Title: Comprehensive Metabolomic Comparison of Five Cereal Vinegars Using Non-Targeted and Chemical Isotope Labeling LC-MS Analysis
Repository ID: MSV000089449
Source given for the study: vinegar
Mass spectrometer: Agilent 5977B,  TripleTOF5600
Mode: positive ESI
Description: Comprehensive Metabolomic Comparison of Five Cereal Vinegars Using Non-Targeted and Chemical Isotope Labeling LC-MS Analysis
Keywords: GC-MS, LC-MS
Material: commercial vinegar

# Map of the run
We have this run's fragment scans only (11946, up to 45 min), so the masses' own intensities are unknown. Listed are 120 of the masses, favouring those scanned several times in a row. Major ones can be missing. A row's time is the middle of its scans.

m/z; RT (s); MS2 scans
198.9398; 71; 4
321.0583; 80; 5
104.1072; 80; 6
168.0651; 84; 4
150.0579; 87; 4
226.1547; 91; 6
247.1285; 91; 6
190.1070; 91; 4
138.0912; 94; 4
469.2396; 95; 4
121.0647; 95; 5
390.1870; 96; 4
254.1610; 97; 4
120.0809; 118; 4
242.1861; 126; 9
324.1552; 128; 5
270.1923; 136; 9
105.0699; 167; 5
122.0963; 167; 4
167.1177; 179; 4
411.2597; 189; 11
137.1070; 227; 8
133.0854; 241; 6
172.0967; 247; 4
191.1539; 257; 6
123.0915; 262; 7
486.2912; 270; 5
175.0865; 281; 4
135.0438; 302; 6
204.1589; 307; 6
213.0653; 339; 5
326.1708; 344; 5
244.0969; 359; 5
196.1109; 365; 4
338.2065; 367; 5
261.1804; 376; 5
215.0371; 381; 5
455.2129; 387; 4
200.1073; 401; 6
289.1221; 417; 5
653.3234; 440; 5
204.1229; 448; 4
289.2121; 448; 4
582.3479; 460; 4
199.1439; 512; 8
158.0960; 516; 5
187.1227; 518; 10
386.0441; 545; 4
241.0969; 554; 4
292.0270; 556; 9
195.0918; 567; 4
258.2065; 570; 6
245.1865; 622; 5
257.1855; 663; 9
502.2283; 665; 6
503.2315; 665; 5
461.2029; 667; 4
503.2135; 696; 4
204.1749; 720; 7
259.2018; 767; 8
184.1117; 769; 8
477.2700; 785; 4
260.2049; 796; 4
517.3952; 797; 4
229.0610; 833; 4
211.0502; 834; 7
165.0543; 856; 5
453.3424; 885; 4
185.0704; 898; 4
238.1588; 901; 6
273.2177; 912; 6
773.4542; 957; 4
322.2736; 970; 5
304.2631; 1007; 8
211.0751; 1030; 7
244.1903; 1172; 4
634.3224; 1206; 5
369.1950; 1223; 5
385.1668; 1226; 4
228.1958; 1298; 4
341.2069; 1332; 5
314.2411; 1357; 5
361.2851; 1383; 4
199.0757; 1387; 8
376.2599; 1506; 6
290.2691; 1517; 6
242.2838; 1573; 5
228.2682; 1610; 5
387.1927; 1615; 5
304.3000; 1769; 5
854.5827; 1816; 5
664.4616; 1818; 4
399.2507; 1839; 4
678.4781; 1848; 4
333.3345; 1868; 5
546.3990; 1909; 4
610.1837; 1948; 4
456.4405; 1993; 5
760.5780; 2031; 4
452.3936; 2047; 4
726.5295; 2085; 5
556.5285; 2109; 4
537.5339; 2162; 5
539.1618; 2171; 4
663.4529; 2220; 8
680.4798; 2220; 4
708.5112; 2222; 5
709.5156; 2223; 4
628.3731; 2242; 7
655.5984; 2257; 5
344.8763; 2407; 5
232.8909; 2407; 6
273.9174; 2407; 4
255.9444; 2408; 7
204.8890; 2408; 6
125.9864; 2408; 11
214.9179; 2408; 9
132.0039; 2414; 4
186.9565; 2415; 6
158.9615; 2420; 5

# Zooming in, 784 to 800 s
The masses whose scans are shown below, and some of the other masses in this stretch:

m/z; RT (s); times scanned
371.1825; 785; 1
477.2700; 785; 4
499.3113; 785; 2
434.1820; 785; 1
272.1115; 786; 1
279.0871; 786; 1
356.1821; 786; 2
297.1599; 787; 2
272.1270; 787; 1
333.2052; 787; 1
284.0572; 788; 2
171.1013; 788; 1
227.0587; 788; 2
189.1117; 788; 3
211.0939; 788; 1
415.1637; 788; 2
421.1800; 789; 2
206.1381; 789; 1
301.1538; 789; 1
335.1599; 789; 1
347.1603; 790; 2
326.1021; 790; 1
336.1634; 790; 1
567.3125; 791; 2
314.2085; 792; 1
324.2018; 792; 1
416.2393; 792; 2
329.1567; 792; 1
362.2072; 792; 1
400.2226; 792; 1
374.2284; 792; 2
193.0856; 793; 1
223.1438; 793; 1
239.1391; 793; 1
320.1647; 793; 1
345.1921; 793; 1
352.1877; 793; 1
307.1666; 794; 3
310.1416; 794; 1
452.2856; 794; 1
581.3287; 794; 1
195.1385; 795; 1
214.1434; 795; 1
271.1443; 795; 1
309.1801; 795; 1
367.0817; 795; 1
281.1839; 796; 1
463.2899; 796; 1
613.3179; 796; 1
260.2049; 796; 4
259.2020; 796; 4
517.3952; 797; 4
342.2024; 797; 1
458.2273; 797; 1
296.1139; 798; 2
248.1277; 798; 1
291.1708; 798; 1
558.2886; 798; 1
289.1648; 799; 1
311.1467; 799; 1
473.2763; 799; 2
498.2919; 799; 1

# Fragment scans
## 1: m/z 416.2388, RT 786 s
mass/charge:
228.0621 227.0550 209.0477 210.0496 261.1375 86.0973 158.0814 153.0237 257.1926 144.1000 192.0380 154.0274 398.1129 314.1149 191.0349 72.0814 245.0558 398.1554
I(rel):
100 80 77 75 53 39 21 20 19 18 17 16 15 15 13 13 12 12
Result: Small ions: 86.0973 C5H12N+, 72.0814 C4H10N+.

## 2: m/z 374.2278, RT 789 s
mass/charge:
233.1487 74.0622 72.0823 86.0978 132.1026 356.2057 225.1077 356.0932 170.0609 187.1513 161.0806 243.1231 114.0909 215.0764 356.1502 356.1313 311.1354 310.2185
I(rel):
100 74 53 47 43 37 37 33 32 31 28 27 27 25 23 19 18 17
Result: Tentative composition C17H32N3O6+.

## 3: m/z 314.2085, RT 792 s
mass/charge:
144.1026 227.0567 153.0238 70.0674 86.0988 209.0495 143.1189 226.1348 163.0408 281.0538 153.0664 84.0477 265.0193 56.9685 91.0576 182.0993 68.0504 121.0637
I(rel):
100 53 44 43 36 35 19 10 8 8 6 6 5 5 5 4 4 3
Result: Likely formula C15H27N3O4 ([M+H]+, ion C15H28N3O4+). Much of the strong signal is not assigned to this ion.

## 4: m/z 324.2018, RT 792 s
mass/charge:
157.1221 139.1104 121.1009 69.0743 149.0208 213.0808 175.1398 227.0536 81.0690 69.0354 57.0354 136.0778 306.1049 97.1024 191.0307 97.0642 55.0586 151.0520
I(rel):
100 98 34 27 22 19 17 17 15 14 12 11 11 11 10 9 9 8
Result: Ion formula C14H30NO7+; adduct and structure open. This scan alone may not settle the call.

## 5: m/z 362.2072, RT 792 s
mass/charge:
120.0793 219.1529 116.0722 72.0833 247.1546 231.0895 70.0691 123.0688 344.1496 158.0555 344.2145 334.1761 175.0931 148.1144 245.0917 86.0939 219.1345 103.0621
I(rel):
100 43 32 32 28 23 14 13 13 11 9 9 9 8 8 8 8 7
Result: Likely formula C19H27N3O4 ([M+H]+, ion C19H28N3O4+). Estimated probability 0.81.
Fragment ions:
  123.0688 C7H9NO+•
  158.0555 C5H8N3O3+
  219.1345 C9H19N2O4+
  231.0895 C13H13NO3+•
  245.0917 C13H13N2O3+
  334.1761 C17H24N3O4+
Candidates for C19H27N3O4 [M+H]+, with the chance of each:
  Phe-Val-Pro, CC(C)C(NC(=O)C(N)Cc1ccccc1)C(=O)N1CCCC1C(=O)O: 0.20
  Val-Phe-Pro, CC(C)C(N)C(=O)NC(Cc1ccccc1)C(=O)N1CCCC1C(=O)O: 0.19
  CCCC(N)C(=O)NC(Cc1ccccc1)C(=O)N1CCCC1C(=O)O (in silico): 0.04
  something else: 0.57

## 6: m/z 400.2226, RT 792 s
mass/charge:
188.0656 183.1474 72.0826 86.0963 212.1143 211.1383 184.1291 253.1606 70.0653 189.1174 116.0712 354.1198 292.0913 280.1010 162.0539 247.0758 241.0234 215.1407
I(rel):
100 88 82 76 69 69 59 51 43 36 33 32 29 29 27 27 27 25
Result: Small ions: 116.0712 C5H10NO2+, 86.0963 C5H12N+, 70.0653 C4H8N+.

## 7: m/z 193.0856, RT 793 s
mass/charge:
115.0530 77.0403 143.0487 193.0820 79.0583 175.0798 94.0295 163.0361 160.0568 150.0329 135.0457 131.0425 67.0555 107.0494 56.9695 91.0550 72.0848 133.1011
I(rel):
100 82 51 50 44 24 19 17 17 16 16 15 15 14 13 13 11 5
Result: Small ions: 133.1011 C10H13+, 91.0550 C7H7+, 67.0555 C5H7+.

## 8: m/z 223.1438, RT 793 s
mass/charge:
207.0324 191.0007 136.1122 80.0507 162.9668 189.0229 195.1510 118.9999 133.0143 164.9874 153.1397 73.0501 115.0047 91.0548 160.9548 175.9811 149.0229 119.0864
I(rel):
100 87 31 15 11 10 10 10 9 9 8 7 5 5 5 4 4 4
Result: Tentative composition C12H19N2O2+. This spectrum alone may not be enough to confirm it. Much of the strong signal is not assigned to this ion.

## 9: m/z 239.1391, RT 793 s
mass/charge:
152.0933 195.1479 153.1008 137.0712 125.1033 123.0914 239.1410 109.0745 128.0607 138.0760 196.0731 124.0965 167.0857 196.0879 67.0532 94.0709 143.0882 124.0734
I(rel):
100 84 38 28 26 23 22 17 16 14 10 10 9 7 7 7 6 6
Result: Small ions: 123.0914 C7H11N2+.

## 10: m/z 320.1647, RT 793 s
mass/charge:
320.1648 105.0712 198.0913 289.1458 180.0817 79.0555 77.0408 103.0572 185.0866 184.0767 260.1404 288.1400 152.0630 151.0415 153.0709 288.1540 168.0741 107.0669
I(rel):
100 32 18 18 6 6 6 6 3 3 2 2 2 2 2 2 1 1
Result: Likely formula C21H21NO2 ([M+H]+, ion C21H22NO2+). Estimated probability 0.84.
Fragment ions:
  79.0555 C6H7+
  105.0712 C8H9+
  153.0709 C12H9+
  180.0817 C13H10N+
  184.0767 C12H10NO+
  198.0913 C13H12NO+
  288.1400 C20H18NO+
  289.1458 C20H19NO+•
  320.1648 precursor

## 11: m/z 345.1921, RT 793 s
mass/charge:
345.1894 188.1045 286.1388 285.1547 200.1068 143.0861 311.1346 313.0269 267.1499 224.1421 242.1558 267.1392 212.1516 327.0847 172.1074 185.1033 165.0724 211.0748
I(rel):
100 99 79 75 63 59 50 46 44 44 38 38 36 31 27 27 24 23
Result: Small ions: 143.0861 C11H11+.

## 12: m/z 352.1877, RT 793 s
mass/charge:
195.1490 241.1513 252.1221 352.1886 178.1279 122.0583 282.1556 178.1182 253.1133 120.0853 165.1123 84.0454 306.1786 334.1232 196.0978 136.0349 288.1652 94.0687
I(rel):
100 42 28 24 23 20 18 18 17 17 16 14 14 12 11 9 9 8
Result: Tentative composition C17H26N3O5+. This spectrum alone may not be enough to confirm it. Estimated probability 0.65.
Fragment ions:
  84.0454 C4H6NO+
  165.1123 C7H17O4+
  178.1182 C6H16N3O3+
  195.1490 C11H19N2O+
  196.0978 C10H14NO3+
  252.1221 C13H18NO4+
  352.1886 precursor
Candidates for C17H25N3O5 [M+H]+, with the chance of each:
  Val-Ser-Phe, CC(C)C(N)C(=O)NC(CO)C(=O)NC(Cc1ccccc1)C(=O)O: 0.08
  Ser-Val-Phe, CC(C)C(NC(=O)C(N)CO)C(=O)NC(Cc1ccccc1)C(=O)O: 0.04
  something else: 0.88

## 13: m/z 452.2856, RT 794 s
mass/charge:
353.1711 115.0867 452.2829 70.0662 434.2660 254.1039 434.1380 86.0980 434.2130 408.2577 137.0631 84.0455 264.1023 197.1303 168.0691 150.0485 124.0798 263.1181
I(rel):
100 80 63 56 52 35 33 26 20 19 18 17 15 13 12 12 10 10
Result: Tentatively CC(C)CC(NC(=O)C1CCC(=O)N1)C(=O)NC(CC(C)C)C(=O)N1CCCC1C(N)=O or a related isomer (C22H37N5O5, [M+H]+). Estimated probability 0.58.
Fragment ions:
  70.0662 C4H8N+
  84.0455 C4H6NO+
  115.0867 C5H11N2O+
  168.0691 C11H8N2+•
  197.1303 C10H17N2O2+
  254.1039 C12H16NO5+
  353.1711 C15H23N5O5+•
  452.2829 precursor

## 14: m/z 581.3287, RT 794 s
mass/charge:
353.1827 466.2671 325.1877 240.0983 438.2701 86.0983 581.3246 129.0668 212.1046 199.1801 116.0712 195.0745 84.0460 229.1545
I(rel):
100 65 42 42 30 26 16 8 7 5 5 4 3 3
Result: Likely formula C27H44N6O8 ([M+H]+, ion C27H45N6O8+). Estimated probability 0.99. Likely class: Polypeptides.
Fragment ions:
  116.0712 C5H10NO2+
  129.0668 C5H9N2O2+
  199.1801 C11H23N2O+
  240.0983 C10H14N3O4+
  353.1827 C16H25N4O5+
  438.2701 C21H36N5O5+
  466.2671 C22H36N5O6+
  581.3246 precursor

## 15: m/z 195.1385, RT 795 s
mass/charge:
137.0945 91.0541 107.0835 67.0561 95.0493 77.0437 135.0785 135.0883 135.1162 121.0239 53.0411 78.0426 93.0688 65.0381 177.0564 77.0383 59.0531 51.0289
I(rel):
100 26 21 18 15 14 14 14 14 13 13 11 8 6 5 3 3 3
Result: Tentative composition C12H19O2+. Much of the strong signal is not assigned to this ion.

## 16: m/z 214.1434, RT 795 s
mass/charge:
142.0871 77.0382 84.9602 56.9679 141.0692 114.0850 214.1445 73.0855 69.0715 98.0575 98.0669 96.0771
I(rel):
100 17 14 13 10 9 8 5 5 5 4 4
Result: Likely formula C11H19NO3 ([M+H]+, ion C11H20NO3+). Estimated probability 0.78.
Fragment ions:
  77.0382 C6H5+
  142.0871 C7H12NO2+
  214.1445 precursor
Candidates for C11H19NO3 [M+H]+, with the chance of each:
  4-methyl-6-(2-oxobutyl)piperidine-2-carboxylic acid, CCC(=O)CC1CC(C)CC(C(=O)O)N1: 0.14
  something else: 0.86

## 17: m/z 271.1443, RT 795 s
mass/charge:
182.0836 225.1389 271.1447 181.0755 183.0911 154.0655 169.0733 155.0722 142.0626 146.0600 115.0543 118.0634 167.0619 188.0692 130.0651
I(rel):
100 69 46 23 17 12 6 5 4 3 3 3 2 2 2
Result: Likely formula C16H18N2O2 ([M+H]+, ion C16H19N2O2+). Estimated probability 0.96.
Fragment ions:
  154.0655 C11H8N+
  181.0755 C12H9N2+
  182.0836 C12H10N2+•
  183.0911 C12H11N2+
  225.1389 C15H17N2+
  271.1447 precursor

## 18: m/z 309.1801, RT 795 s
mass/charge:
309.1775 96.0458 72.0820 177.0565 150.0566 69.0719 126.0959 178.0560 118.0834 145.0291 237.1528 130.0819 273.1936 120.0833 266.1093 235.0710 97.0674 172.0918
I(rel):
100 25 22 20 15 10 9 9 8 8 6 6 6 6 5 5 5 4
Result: Small ions: 96.0458 C5H6NO+, 72.0820 C4H10N+. Formula candidates: C16H25N2O4+ 0.09.

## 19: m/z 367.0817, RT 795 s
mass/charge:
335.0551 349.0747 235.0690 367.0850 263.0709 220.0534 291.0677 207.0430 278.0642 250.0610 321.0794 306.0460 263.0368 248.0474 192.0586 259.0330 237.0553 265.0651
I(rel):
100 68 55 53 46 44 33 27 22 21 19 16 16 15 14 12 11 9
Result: Neutral losses: CH4O to 335.0551, CH2O2 to 321.0794.

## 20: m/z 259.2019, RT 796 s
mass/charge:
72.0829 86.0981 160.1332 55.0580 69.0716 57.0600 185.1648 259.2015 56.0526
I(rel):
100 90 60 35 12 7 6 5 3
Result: Ion formula C13H27N2O3+; adduct and structure open. May be an in-source fragment. Much of the strong signal is not assigned to this ion.

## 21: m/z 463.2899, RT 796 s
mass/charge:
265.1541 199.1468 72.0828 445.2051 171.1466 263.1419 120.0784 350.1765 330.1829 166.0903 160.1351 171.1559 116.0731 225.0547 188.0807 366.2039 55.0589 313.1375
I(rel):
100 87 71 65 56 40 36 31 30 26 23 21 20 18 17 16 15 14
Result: Tentative composition C24H39N4O5+.

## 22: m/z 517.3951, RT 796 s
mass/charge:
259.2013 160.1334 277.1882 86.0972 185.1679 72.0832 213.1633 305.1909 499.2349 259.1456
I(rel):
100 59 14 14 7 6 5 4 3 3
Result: Ion formula C26H53N4O6+; adduct and structure open. Estimated probability 0.99.
Fragment ions:
  86.0972 C5H12N+
  160.1334 C8H18NO2+
  213.1633 C16H21+
  259.2013 C13H27N2O3+
  277.1882 C11H25N4O4+

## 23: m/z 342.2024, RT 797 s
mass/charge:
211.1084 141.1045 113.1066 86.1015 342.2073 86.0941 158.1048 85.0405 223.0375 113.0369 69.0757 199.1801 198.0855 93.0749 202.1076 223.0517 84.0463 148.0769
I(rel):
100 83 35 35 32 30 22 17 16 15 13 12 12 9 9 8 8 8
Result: Small ions: 113.1066 C6H13N2+, 85.0405 C3H5N2O+.

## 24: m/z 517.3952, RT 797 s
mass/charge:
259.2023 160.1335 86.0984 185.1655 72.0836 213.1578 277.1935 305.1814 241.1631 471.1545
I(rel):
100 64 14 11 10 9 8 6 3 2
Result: Ion formula C26H53N4O6+; adduct and structure open. Estimated probability 0.99. Likely class: Carboxylic acids and derivatives.
Fragment ions:
  160.1335 C8H18NO2+
  185.1655 C10H21N2O+
  259.2023 C13H27N2O3+
  277.1935 C16H25N2O2+
  305.1814 C12H25N4O5+

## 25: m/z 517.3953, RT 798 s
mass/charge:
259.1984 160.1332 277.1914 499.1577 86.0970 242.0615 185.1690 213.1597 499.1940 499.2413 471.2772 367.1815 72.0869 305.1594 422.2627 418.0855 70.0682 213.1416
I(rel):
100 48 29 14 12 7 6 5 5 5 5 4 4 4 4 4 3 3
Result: Tentative composition C26H53N4O6+. Another ion of the same compound would help confirm this.

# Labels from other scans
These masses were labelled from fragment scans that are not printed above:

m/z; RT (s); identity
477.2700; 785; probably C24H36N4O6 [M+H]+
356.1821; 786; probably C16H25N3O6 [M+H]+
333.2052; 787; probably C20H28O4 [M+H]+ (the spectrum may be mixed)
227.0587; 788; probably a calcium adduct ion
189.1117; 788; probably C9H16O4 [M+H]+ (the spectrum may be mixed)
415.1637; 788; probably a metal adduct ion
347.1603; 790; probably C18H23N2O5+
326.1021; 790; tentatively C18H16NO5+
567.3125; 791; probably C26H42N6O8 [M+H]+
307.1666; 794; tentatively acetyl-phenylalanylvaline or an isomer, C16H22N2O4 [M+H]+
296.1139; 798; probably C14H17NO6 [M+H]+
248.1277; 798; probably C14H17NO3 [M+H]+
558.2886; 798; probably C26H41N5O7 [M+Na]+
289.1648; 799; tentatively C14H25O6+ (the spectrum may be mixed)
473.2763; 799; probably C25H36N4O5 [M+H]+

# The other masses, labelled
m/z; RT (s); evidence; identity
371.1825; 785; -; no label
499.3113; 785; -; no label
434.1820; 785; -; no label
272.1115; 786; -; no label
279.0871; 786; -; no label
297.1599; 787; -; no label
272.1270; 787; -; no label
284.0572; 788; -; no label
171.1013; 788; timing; probably [M+H-H2O]+ of the molecule that gives 189.1117 (C9H16O4)
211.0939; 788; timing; probably [M+Na]+ of the molecule that gives 189.1117 (C9H16O4)
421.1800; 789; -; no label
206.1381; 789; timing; probably [M+NH4]+ of the molecule that gives 189.1117 (C9H16O4)
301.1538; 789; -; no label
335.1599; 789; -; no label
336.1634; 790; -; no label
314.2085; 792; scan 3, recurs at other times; probably C15H27N3O4 [M+H]+ (the spectrum may be mixed) (perhaps background, or a peak's tail)
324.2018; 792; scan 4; probably C14H30NO7+
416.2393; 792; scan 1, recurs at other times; no label (perhaps background, or a peak's tail)
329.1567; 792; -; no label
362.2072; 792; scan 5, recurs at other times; probably C19H27N3O4 [M+H]+ (perhaps background, or a peak's tail)
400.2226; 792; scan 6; no label
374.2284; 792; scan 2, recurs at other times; tentatively C17H32N3O6+ (perhaps background, or a peak's tail)
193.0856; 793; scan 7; no label
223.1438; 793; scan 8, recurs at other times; tentatively C12H19N2O2+ (the spectrum may be mixed) (perhaps background, or a peak's tail)
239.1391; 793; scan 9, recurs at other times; no label (perhaps background, or a peak's tail)
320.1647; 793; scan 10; probably C21H21NO2 [M+H]+
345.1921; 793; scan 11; no label
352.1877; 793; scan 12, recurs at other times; tentatively C17H26N3O5+ (perhaps background, or a peak's tail)
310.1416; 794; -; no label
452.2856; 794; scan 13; tentatively CC(C)CC(NC(=O)C1CCC(=O)N1)C(=O)NC(CC(C)C)C(=O)N1CCCC1C(N)=O or an isomer, C22H37N5O5 [M+H]+
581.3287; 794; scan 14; probably C27H44N6O8 [M+H]+
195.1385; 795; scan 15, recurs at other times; tentatively C12H19O2+ (the spectrum may be mixed) (perhaps background, or a peak's tail)
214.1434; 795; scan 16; probably C11H19NO3 [M+H]+
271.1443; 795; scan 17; probably C16H18N2O2 [M+H]+
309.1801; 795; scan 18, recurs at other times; no label (perhaps background, or a peak's tail)
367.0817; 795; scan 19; no label
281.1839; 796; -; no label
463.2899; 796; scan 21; tentatively C24H39N4O5+
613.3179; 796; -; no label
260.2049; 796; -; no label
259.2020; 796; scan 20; probably C13H27N2O3+ (the spectrum may be mixed)
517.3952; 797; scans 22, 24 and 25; C26H53N4O6+
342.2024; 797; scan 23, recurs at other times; no label (perhaps background, or a peak's tail)
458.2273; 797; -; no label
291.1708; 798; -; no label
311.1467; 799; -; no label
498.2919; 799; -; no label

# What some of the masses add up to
- At 788 s, 4 masses probably come from one molecule, C9H16O4: 189.1117 [M+H]+, 211.0939 [M+Na]+, 206.1381 [M+NH4]+ and 171.1013 [M+H-H2O]+.